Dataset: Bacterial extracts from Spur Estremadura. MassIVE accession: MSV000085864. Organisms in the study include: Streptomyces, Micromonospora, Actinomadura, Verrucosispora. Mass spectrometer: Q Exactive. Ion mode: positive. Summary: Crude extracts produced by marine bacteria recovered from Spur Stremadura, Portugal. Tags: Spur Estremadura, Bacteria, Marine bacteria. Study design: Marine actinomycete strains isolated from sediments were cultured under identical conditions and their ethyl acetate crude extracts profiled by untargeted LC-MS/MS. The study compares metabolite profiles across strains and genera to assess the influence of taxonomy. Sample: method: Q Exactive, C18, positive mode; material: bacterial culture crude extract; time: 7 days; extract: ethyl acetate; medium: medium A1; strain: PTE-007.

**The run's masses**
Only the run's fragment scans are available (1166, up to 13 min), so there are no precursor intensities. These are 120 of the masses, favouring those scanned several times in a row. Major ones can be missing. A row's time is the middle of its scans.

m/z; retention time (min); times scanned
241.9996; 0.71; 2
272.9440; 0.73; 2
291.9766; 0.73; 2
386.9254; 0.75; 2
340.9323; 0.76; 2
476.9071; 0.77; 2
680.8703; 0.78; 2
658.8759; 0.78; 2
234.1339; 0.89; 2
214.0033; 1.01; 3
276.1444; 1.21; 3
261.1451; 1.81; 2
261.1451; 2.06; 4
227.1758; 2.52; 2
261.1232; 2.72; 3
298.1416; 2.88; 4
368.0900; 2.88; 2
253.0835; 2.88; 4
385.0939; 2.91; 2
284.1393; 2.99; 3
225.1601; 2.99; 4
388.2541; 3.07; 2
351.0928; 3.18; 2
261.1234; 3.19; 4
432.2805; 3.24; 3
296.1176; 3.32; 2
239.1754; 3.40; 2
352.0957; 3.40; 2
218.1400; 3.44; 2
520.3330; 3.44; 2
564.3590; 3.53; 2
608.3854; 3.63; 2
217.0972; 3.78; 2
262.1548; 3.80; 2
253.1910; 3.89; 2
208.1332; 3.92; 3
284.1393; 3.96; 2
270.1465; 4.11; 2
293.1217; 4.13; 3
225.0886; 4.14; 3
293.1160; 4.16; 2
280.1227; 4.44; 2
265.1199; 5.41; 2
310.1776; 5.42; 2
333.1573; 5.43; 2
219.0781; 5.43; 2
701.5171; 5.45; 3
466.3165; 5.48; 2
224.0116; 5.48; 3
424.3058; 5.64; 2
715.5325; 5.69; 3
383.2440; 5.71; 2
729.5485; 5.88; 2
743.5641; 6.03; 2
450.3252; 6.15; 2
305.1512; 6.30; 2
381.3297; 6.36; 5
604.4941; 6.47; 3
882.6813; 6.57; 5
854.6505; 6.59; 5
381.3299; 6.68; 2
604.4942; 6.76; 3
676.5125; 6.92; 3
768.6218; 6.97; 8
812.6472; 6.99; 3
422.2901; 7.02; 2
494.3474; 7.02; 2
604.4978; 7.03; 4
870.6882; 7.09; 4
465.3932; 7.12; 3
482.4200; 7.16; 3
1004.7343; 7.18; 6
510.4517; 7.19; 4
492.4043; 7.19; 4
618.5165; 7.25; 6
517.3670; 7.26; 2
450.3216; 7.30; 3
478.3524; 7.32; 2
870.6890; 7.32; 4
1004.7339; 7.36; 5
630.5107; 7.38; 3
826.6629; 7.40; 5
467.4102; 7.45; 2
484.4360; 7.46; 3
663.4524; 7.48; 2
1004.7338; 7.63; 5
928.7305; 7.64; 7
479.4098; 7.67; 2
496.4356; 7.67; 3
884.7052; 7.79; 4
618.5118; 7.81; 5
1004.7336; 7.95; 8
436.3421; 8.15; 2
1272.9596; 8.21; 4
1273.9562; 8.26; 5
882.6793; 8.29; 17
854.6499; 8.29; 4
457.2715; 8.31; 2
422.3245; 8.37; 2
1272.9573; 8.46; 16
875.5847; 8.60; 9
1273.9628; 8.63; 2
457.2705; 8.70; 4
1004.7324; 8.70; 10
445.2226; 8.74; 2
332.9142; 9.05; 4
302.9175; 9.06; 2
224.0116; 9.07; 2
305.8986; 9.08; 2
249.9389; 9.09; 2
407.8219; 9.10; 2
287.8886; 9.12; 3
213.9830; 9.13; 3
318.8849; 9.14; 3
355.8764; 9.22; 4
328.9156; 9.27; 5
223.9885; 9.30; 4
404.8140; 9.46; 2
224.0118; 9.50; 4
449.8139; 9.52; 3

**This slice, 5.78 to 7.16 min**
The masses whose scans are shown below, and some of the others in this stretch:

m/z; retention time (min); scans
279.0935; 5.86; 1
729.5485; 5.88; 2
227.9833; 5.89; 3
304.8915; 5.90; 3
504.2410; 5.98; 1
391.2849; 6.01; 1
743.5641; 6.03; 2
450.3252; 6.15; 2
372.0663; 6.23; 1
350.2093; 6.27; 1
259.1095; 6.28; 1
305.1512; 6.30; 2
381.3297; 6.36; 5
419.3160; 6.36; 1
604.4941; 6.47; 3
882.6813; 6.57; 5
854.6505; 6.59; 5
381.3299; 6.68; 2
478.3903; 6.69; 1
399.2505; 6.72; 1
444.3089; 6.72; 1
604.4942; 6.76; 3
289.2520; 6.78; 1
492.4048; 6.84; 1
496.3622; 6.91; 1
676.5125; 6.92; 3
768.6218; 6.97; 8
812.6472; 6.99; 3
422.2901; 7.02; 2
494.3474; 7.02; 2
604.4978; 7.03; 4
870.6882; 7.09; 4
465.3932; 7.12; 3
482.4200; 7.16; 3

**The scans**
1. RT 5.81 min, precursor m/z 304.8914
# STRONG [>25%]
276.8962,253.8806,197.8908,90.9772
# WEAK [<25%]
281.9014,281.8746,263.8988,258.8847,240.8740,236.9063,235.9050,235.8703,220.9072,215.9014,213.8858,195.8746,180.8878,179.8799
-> Likely inorganic or metal-containing ion. Confidence 0.80.

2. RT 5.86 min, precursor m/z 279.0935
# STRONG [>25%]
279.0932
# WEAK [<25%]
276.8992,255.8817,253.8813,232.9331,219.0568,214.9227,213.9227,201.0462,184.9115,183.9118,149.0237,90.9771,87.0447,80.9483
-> Ion formula C18H16OP+; adduct and structure open.

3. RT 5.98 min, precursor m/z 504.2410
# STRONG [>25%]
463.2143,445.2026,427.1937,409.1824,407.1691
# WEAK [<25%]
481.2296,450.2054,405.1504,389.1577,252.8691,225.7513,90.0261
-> Ranked ion formulas (unconfirmed): C27H38NO6S+ 0.14; C21H39NNaO11+ 0.09.

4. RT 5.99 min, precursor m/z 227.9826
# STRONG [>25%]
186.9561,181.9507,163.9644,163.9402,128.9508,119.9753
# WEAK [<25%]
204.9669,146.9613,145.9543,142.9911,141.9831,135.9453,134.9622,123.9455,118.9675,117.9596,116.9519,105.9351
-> Likely inorganic or metal-containing ion. Confidence 0.80.

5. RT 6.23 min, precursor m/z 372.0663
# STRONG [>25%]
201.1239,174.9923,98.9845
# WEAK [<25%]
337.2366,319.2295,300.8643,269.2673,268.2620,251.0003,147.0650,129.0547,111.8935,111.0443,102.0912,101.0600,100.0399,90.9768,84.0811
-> By mass alone: 100.0399 C4H6NO2+, 84.0811 C5H10N+.

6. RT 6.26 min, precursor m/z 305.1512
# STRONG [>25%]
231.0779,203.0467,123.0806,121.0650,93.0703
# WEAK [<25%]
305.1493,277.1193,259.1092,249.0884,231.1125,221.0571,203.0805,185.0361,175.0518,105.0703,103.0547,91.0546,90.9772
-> Losses from the precursor: C2H6O to 259.1092. By mass alone: 105.0703 C8H9+, 103.0547 C8H7+, 93.0703 C7H9+. Ranked ion formulas (unconfirmed): C16H21N2O4+ 0.18.

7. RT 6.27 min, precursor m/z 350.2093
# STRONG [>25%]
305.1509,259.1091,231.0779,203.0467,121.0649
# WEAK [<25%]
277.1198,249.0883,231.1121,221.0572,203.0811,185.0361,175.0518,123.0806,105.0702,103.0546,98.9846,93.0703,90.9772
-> Tentative composition C16H33NO5P+. Much of the strong signal is not assigned to this ion.

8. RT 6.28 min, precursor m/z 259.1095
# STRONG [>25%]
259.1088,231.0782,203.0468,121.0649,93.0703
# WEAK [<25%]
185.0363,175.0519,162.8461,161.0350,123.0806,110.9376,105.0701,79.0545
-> Losses from the precursor: C2H4 to 231.0782, C4H8 to 203.0468. By mass alone: 105.0701 C8H9+, 93.0703 C7H9+. Ranked ion formulas (unconfirmed): C14H15N2O3+ 0.31; C12H20O4P+ 0.30.

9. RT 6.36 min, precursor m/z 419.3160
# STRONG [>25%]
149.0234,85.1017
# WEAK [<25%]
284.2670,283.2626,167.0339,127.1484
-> C26H43O4+; most likely C26H42O4 as [M+H]+. No structure assigned. Confidence 0.98. Likely class: Benzene and substituted derivatives.
Annotated peaks:
- 85.1017 C6H13+
- 149.0234 C8H5O3+
- 167.0339 C8H7O4+

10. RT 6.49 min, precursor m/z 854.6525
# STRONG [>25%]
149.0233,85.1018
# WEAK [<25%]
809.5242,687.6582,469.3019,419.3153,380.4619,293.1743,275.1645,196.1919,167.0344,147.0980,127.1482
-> C52H88NO8+; most likely C26H42O4 as [2M+NH4]+. No structure assigned. Confidence 0.81. Likely class: Benzene and substituted derivatives. This ion alone may not settle the call.
Annotated peaks:
- 85.1018 C6H13+
- 127.1482 C9H19+
- 149.0233 C8H5O3+
- 167.0344 C8H7O4+
- 275.1645 C17H23O3+
- 293.1743 C17H25O4+
- 419.3153 C26H43O4+

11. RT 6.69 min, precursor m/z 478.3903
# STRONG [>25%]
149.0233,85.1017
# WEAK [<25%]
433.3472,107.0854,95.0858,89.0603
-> Ion formula C29H52NO4+; adduct and structure open. Confidence 0.96. Likely class: Benzene and substituted derivatives. This scan alone may not settle the call.
Annotated peaks:
- 85.1017 C6H13+
- 95.0858 C7H11+
- 107.0854 C8H11+
- 149.0233 C8H5O3+

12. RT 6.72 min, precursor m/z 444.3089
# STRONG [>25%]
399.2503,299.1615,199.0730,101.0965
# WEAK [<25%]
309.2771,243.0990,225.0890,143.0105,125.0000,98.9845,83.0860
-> C20H47NO7P+; most likely C20H43O7P as [M+NH4]+. No structure assigned. Confidence 0.85.
Annotated peaks:
- 83.0860 C6H11+
- 98.9845 H4O4P+
- 101.0965 C6H13O+
- 125.0000 C2H6O4P+
- 143.0105 C2H8O5P+
- 199.0730 C6H16O5P+
- 299.1615 C12H28O6P+ loss of C8H19NO
- 399.2503 C18H40O7P+ loss of C2H7N
Candidates for C20H43O7P [M+NH4]+, with the chance of each:
- 0.10 CCCCCCOCCOP(=O)(OCCOCCCC)OCCOCCCC (in silico)
- 0.90 not listed

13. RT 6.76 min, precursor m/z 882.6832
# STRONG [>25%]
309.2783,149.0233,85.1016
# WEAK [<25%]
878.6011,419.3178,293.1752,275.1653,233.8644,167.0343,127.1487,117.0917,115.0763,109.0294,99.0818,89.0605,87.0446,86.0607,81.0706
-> By mass alone: 127.1487 C9H19+, 115.0763 C6H11O2+, 85.1016 C6H13+.

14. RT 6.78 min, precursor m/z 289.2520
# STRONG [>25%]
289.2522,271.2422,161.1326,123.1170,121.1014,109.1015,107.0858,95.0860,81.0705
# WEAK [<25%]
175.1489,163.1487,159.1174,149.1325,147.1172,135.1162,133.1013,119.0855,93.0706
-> C20H33O+; most likely C20H34O2 as [M+H-H2O]+. No structure assigned. Confidence 0.82. Likely class: Fatty Acyls.
Annotated peaks:
- 81.0705 C6H9+
- 93.0706 C7H9+ loss of C13H24O
- 95.0860 C7H11+ loss of C13H22O
- 107.0858 C8H11+ loss of C12H22O
- 109.1015 C8H13+ loss of C12H20O
- 119.0855 C9H11+ loss of C11H22O
- 121.1014 C9H13+ loss of C11H20O
- 123.1170 C9H15+ loss of C11H18O
- 133.1013 C10H13+ loss of C10H20O
- 135.1162 C10H15+ loss of C10H18O
- 147.1172 C11H15+ loss of C9H18O
- 149.1325 C11H17+ loss of C9H16O
- 159.1174 C12H15+ loss of C8H18O
- 161.1326 C12H17+ loss of C8H16O
- 163.1487 C12H19+ loss of C8H14O
- 175.1489 C13H19+ loss of C7H14O
- 271.2422 C20H31+ loss of H2O
- 289.2522 precursor

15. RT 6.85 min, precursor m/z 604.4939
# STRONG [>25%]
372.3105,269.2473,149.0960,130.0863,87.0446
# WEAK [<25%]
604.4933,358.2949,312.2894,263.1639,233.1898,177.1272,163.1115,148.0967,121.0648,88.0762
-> Ranked ion formulas (unconfirmed): C37H66NO5+ 0.77. Under C37H66NO5+: assigned product ions: 372.3105 C21H42NO4+, 312.2894 C19H38NO2+, 269.2473 C17H33O2+, 233.1898 C16H25O+, 149.0960 C10H13O+, 87.0446 C4H7O2+.

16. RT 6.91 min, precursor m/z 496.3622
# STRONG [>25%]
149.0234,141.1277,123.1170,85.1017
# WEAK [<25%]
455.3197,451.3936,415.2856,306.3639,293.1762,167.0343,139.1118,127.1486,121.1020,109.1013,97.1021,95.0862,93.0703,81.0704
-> Tentative composition C28H50NO6+. This scan alone may not settle the call. Confidence 0.66.
Annotated peaks:
- 81.0704 C6H9+
- 85.1017 C6H13+
- 95.0862 C7H11+
- 123.1170 C9H15+
- 127.1486 C9H19+
- 141.1277 C9H17O+
- 149.0234 C8H5O3+
- 167.0343 C8H7O4+
- 293.1762 C17H25O4+

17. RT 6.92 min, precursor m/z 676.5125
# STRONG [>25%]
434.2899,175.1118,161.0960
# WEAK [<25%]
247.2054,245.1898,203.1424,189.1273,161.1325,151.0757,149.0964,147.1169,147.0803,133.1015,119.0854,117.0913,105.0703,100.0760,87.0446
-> By mass alone: 87.0446 C4H7O2+. Ranked ion formulas (unconfirmed): C40H70NO7+ 0.40.

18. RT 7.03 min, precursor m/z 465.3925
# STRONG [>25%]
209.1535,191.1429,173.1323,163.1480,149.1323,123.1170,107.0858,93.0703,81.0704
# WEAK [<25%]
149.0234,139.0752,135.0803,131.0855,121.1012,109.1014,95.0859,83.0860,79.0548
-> Tentative composition C29H53O4+. Confidence 0.77.
Annotated peaks:
- 79.0548 C6H7+
- 81.0704 C6H9+
- 83.0860 C6H11+
- 93.0703 C7H9+
- 95.0859 C7H11+
- 107.0858 C8H11+
- 109.1014 C8H13+
- 121.1012 C9H13+
- 123.1170 C9H15+
- 131.0855 C10H11+
- 135.0803 C9H11O+
- 139.0752 C8H11O2+
- 149.1323 C11H17+
- 163.1480 C12H19+
- 173.1323 C13H17+
- 191.1429 C13H19O+
- 209.1535 C13H21O2+

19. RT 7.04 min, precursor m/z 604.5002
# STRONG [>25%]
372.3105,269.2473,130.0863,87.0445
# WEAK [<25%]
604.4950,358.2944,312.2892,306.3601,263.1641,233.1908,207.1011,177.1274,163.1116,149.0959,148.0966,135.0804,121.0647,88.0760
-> By mass alone: 148.0966 C6H14NO3+, 88.0760 C4H10NO+, 87.0445 C4H7O2+. Ranked ion formulas (unconfirmed): C34H70NO5S+ 0.31.

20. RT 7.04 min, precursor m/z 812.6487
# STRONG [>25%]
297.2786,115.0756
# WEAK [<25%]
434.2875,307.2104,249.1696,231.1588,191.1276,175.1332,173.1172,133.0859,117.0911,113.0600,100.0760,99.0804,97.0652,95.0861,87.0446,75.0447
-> By mass alone: 87.0446 C4H7O2+, 75.0447 C3H7O2+.

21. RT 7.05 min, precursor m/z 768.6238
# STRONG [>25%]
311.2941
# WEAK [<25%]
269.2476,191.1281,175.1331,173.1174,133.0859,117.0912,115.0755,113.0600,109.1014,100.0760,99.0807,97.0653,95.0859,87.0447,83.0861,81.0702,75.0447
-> By mass alone: 95.0859 C7H11+, 81.0702 C6H9+, 75.0447 C3H7O2+.

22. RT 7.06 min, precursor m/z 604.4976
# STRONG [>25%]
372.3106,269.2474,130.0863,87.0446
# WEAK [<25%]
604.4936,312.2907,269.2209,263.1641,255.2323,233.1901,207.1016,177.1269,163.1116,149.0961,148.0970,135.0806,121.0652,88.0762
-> Ranked ion formulas (unconfirmed): C34H70NO5S+ 0.73; C37H66NO5+ 0.19. Under C34H70NO5S+: assigned ions: 372.3106 C21H42NO4+, 312.2907 C19H38NO2+, 269.2474 C17H33O2+, 263.1641 C16H23O3+, 233.1901 C16H25O+, 177.1269 C12H17O+, 149.0961 C10H13O+, 135.0806 C9H11O+, 121.0652 C8H9O+, 87.0446 C4H7O2+.

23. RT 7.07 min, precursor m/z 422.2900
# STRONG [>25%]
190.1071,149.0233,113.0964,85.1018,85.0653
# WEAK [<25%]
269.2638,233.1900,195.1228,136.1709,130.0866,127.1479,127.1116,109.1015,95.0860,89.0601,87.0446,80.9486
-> Tentative composition C24H40NO5+. This scan alone may not settle the call. Confidence 0.83.
Annotated peaks:
- 85.0653 C5H9O+
- 85.1018 C6H13+
- 87.0446 C4H7O2+
- 95.0860 C7H11+
- 109.1015 C8H13+
- 113.0964 C7H13O+
- 127.1116 C8H15O+
- 127.1479 C9H19+
- 130.0866 C6H12NO2+
- 149.0233 C8H5O3+
- 190.1071 C8H16NO4+
- 195.1228 C8H19O5+
- 233.1900 C16H25O+ loss of C8H15NO4

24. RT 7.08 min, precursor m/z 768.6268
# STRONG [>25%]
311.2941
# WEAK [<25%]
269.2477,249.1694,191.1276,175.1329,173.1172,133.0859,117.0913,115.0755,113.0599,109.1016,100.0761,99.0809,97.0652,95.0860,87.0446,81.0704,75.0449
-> By mass alone: 87.0446 C4H7O2+, 75.0449 C3H7O2+.

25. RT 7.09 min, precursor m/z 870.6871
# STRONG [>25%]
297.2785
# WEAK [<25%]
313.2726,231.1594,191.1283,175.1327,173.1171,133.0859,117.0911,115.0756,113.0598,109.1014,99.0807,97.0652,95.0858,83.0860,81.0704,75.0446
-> By mass alone: 95.0858 C7H11+, 75.0446 C3H7O2+.

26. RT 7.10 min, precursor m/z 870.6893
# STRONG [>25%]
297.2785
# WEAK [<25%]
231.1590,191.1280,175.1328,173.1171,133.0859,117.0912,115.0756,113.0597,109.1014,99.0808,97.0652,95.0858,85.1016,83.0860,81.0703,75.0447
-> By mass alone: 95.0858 C7H11+, 75.0447 C3H7O2+.

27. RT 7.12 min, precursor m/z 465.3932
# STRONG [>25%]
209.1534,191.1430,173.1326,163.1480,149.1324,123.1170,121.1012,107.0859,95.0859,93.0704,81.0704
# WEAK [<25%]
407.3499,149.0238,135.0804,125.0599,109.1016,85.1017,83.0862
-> C29H53O4+; most likely C29H52O4 as [M+H]+. No structure assigned. Confidence 0.77.
Annotated peaks:
- 81.0704 C6H9+
- 83.0862 C6H11+
- 85.1017 C6H13+
- 93.0704 C7H9+
- 95.0859 C7H11+
- 107.0859 C8H11+
- 109.1016 C8H13+
- 121.1012 C9H13+
- 123.1170 C9H15+
- 125.0599 C7H9O2+
- 135.0804 C9H11O+
- 149.1324 C11H17+
- 163.1480 C12H19+
- 173.1326 C13H17+
- 191.1430 C13H19O+
- 209.1534 C13H21O2+
- 407.3499 C26H47O3+ loss of C3H6O
Candidates for C29H52O4 [M+H]+, with the chance of each:
- 0.11 CCCCCCCCCCCCCCCC(=O)OC(C)(CC)CCCCCC1C=CC(=O)O1 (in silico)
- 0.89 not listed

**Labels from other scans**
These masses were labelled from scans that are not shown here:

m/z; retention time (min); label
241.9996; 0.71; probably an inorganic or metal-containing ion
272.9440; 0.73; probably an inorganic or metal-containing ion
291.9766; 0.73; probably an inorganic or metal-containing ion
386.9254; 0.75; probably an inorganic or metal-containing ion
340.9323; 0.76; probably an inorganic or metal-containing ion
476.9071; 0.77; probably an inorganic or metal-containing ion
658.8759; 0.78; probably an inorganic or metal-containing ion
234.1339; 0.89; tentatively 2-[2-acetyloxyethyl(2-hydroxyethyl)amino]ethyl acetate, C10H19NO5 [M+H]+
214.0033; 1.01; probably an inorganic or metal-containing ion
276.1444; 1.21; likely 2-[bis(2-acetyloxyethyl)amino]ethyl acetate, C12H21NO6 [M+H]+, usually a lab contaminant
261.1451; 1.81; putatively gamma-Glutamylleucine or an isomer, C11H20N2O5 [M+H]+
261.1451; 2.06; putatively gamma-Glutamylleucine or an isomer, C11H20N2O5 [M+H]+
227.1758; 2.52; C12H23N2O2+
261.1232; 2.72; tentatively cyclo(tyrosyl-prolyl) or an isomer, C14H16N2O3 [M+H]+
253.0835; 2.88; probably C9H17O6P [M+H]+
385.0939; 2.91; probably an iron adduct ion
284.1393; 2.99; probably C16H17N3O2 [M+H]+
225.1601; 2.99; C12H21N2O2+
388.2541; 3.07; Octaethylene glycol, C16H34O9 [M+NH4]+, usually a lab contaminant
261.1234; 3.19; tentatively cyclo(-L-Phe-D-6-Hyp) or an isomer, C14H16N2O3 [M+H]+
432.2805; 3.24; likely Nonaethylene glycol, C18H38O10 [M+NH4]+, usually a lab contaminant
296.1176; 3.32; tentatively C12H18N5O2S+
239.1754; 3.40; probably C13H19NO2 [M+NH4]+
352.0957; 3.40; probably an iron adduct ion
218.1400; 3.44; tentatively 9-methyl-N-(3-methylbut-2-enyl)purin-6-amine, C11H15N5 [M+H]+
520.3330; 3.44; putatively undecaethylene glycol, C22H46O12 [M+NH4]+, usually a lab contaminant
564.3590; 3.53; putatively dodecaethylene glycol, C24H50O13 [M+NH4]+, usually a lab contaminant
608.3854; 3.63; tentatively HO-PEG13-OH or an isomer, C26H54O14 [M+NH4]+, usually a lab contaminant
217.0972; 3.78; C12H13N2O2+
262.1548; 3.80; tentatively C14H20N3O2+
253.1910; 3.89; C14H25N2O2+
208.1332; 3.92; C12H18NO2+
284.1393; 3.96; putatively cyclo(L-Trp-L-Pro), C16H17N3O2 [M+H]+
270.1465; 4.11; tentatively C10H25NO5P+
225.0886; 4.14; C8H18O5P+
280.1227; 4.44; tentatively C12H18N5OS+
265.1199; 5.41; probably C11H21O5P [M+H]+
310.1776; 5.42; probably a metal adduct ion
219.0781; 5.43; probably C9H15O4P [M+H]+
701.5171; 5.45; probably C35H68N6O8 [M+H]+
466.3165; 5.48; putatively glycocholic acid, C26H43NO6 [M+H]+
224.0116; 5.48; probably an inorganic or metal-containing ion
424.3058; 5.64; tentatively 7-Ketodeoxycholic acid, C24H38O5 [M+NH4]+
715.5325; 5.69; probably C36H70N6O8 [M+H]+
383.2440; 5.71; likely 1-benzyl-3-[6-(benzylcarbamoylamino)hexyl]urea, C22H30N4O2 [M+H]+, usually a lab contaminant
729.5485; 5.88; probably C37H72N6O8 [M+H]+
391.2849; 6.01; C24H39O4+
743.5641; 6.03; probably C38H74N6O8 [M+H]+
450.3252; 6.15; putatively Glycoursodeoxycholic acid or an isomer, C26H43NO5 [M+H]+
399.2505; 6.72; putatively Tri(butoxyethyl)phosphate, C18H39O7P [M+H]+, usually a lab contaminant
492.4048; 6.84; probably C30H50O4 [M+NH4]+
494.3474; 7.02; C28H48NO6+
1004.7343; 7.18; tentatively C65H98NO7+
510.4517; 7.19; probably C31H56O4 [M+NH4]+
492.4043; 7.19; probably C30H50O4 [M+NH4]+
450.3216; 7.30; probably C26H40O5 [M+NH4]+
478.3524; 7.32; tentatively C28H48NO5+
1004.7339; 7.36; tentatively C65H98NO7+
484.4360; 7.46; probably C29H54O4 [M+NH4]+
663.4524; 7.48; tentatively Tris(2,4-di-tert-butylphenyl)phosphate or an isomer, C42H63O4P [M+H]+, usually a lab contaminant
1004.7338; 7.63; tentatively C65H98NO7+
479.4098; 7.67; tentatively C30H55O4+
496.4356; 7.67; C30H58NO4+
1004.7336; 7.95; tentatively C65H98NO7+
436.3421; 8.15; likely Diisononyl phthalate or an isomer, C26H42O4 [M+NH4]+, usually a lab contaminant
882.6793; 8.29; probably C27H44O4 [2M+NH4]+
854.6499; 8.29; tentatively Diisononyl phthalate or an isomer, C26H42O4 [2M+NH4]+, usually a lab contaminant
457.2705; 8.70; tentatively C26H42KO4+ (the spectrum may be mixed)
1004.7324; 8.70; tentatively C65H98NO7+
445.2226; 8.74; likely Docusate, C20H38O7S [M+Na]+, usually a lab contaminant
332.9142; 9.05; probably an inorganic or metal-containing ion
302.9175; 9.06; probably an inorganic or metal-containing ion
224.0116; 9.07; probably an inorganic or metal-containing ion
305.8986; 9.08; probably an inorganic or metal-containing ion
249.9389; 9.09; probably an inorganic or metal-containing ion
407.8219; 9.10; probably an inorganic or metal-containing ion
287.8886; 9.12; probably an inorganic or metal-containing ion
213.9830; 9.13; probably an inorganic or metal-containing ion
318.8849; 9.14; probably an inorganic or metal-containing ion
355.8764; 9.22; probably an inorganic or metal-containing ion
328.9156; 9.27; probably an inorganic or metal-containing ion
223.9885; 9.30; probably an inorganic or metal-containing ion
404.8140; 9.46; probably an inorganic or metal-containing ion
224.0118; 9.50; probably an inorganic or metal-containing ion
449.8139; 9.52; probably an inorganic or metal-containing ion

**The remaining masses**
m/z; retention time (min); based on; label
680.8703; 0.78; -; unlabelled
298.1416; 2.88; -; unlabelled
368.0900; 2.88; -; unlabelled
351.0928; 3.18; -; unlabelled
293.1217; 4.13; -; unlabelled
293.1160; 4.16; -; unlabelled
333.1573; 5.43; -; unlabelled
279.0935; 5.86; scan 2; probably C18H16OP+
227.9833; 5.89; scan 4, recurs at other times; probably an inorganic or metal-containing ion (perhaps background, or a peak's tail)
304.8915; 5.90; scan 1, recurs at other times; probably an inorganic or metal-containing ion (perhaps background, or a peak's tail)
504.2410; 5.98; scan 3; unlabelled
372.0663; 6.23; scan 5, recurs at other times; unlabelled (perhaps background, or a peak's tail)
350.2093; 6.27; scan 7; tentatively C16H33NO5P+ (the spectrum may be mixed)
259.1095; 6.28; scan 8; unlabelled
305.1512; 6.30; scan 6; unlabelled
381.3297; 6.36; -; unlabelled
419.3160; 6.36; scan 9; probably C26H42O4 [M+H]+
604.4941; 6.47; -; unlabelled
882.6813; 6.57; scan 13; unlabelled
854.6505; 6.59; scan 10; probably C26H42O4 [2M+NH4]+
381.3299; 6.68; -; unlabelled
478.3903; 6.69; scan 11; probably C29H52NO4+
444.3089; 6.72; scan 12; probably C20H43O7P [M+NH4]+
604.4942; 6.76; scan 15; unlabelled
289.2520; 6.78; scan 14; probably C20H34O2 [M+H-H2O]+
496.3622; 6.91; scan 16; tentatively C28H50NO6+
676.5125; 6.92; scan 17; unlabelled
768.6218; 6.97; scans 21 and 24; unlabelled
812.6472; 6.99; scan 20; unlabelled
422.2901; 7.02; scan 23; tentatively C24H40NO5+
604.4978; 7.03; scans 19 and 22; unlabelled
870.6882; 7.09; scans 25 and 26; unlabelled
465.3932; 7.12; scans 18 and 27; probably C29H52O4 [M+H]+
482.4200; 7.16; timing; probably [M+NH4]+ of the molecule that gives 465.3932 (C29H52O4)
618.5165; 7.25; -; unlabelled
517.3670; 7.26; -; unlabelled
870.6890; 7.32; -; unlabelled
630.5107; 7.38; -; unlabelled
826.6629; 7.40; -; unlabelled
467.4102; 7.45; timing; probably [M+H]+ of the molecule that gives 484.4360 (C29H54O4)
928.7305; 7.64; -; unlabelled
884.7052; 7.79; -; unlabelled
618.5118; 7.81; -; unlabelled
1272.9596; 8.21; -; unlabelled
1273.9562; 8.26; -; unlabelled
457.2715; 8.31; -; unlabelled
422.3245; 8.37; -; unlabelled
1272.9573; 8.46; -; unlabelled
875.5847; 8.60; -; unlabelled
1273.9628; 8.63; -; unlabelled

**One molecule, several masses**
- At 7.12 min, 2 masses probably come from one molecule, C29H52O4: 465.3932 [M+H]+ and 482.4200 [M+NH4]+.
- At 7.46 min, 2 masses probably come from one molecule, C29H54O4: 484.4360 [M+NH4]+ and 467.4102 [M+H]+.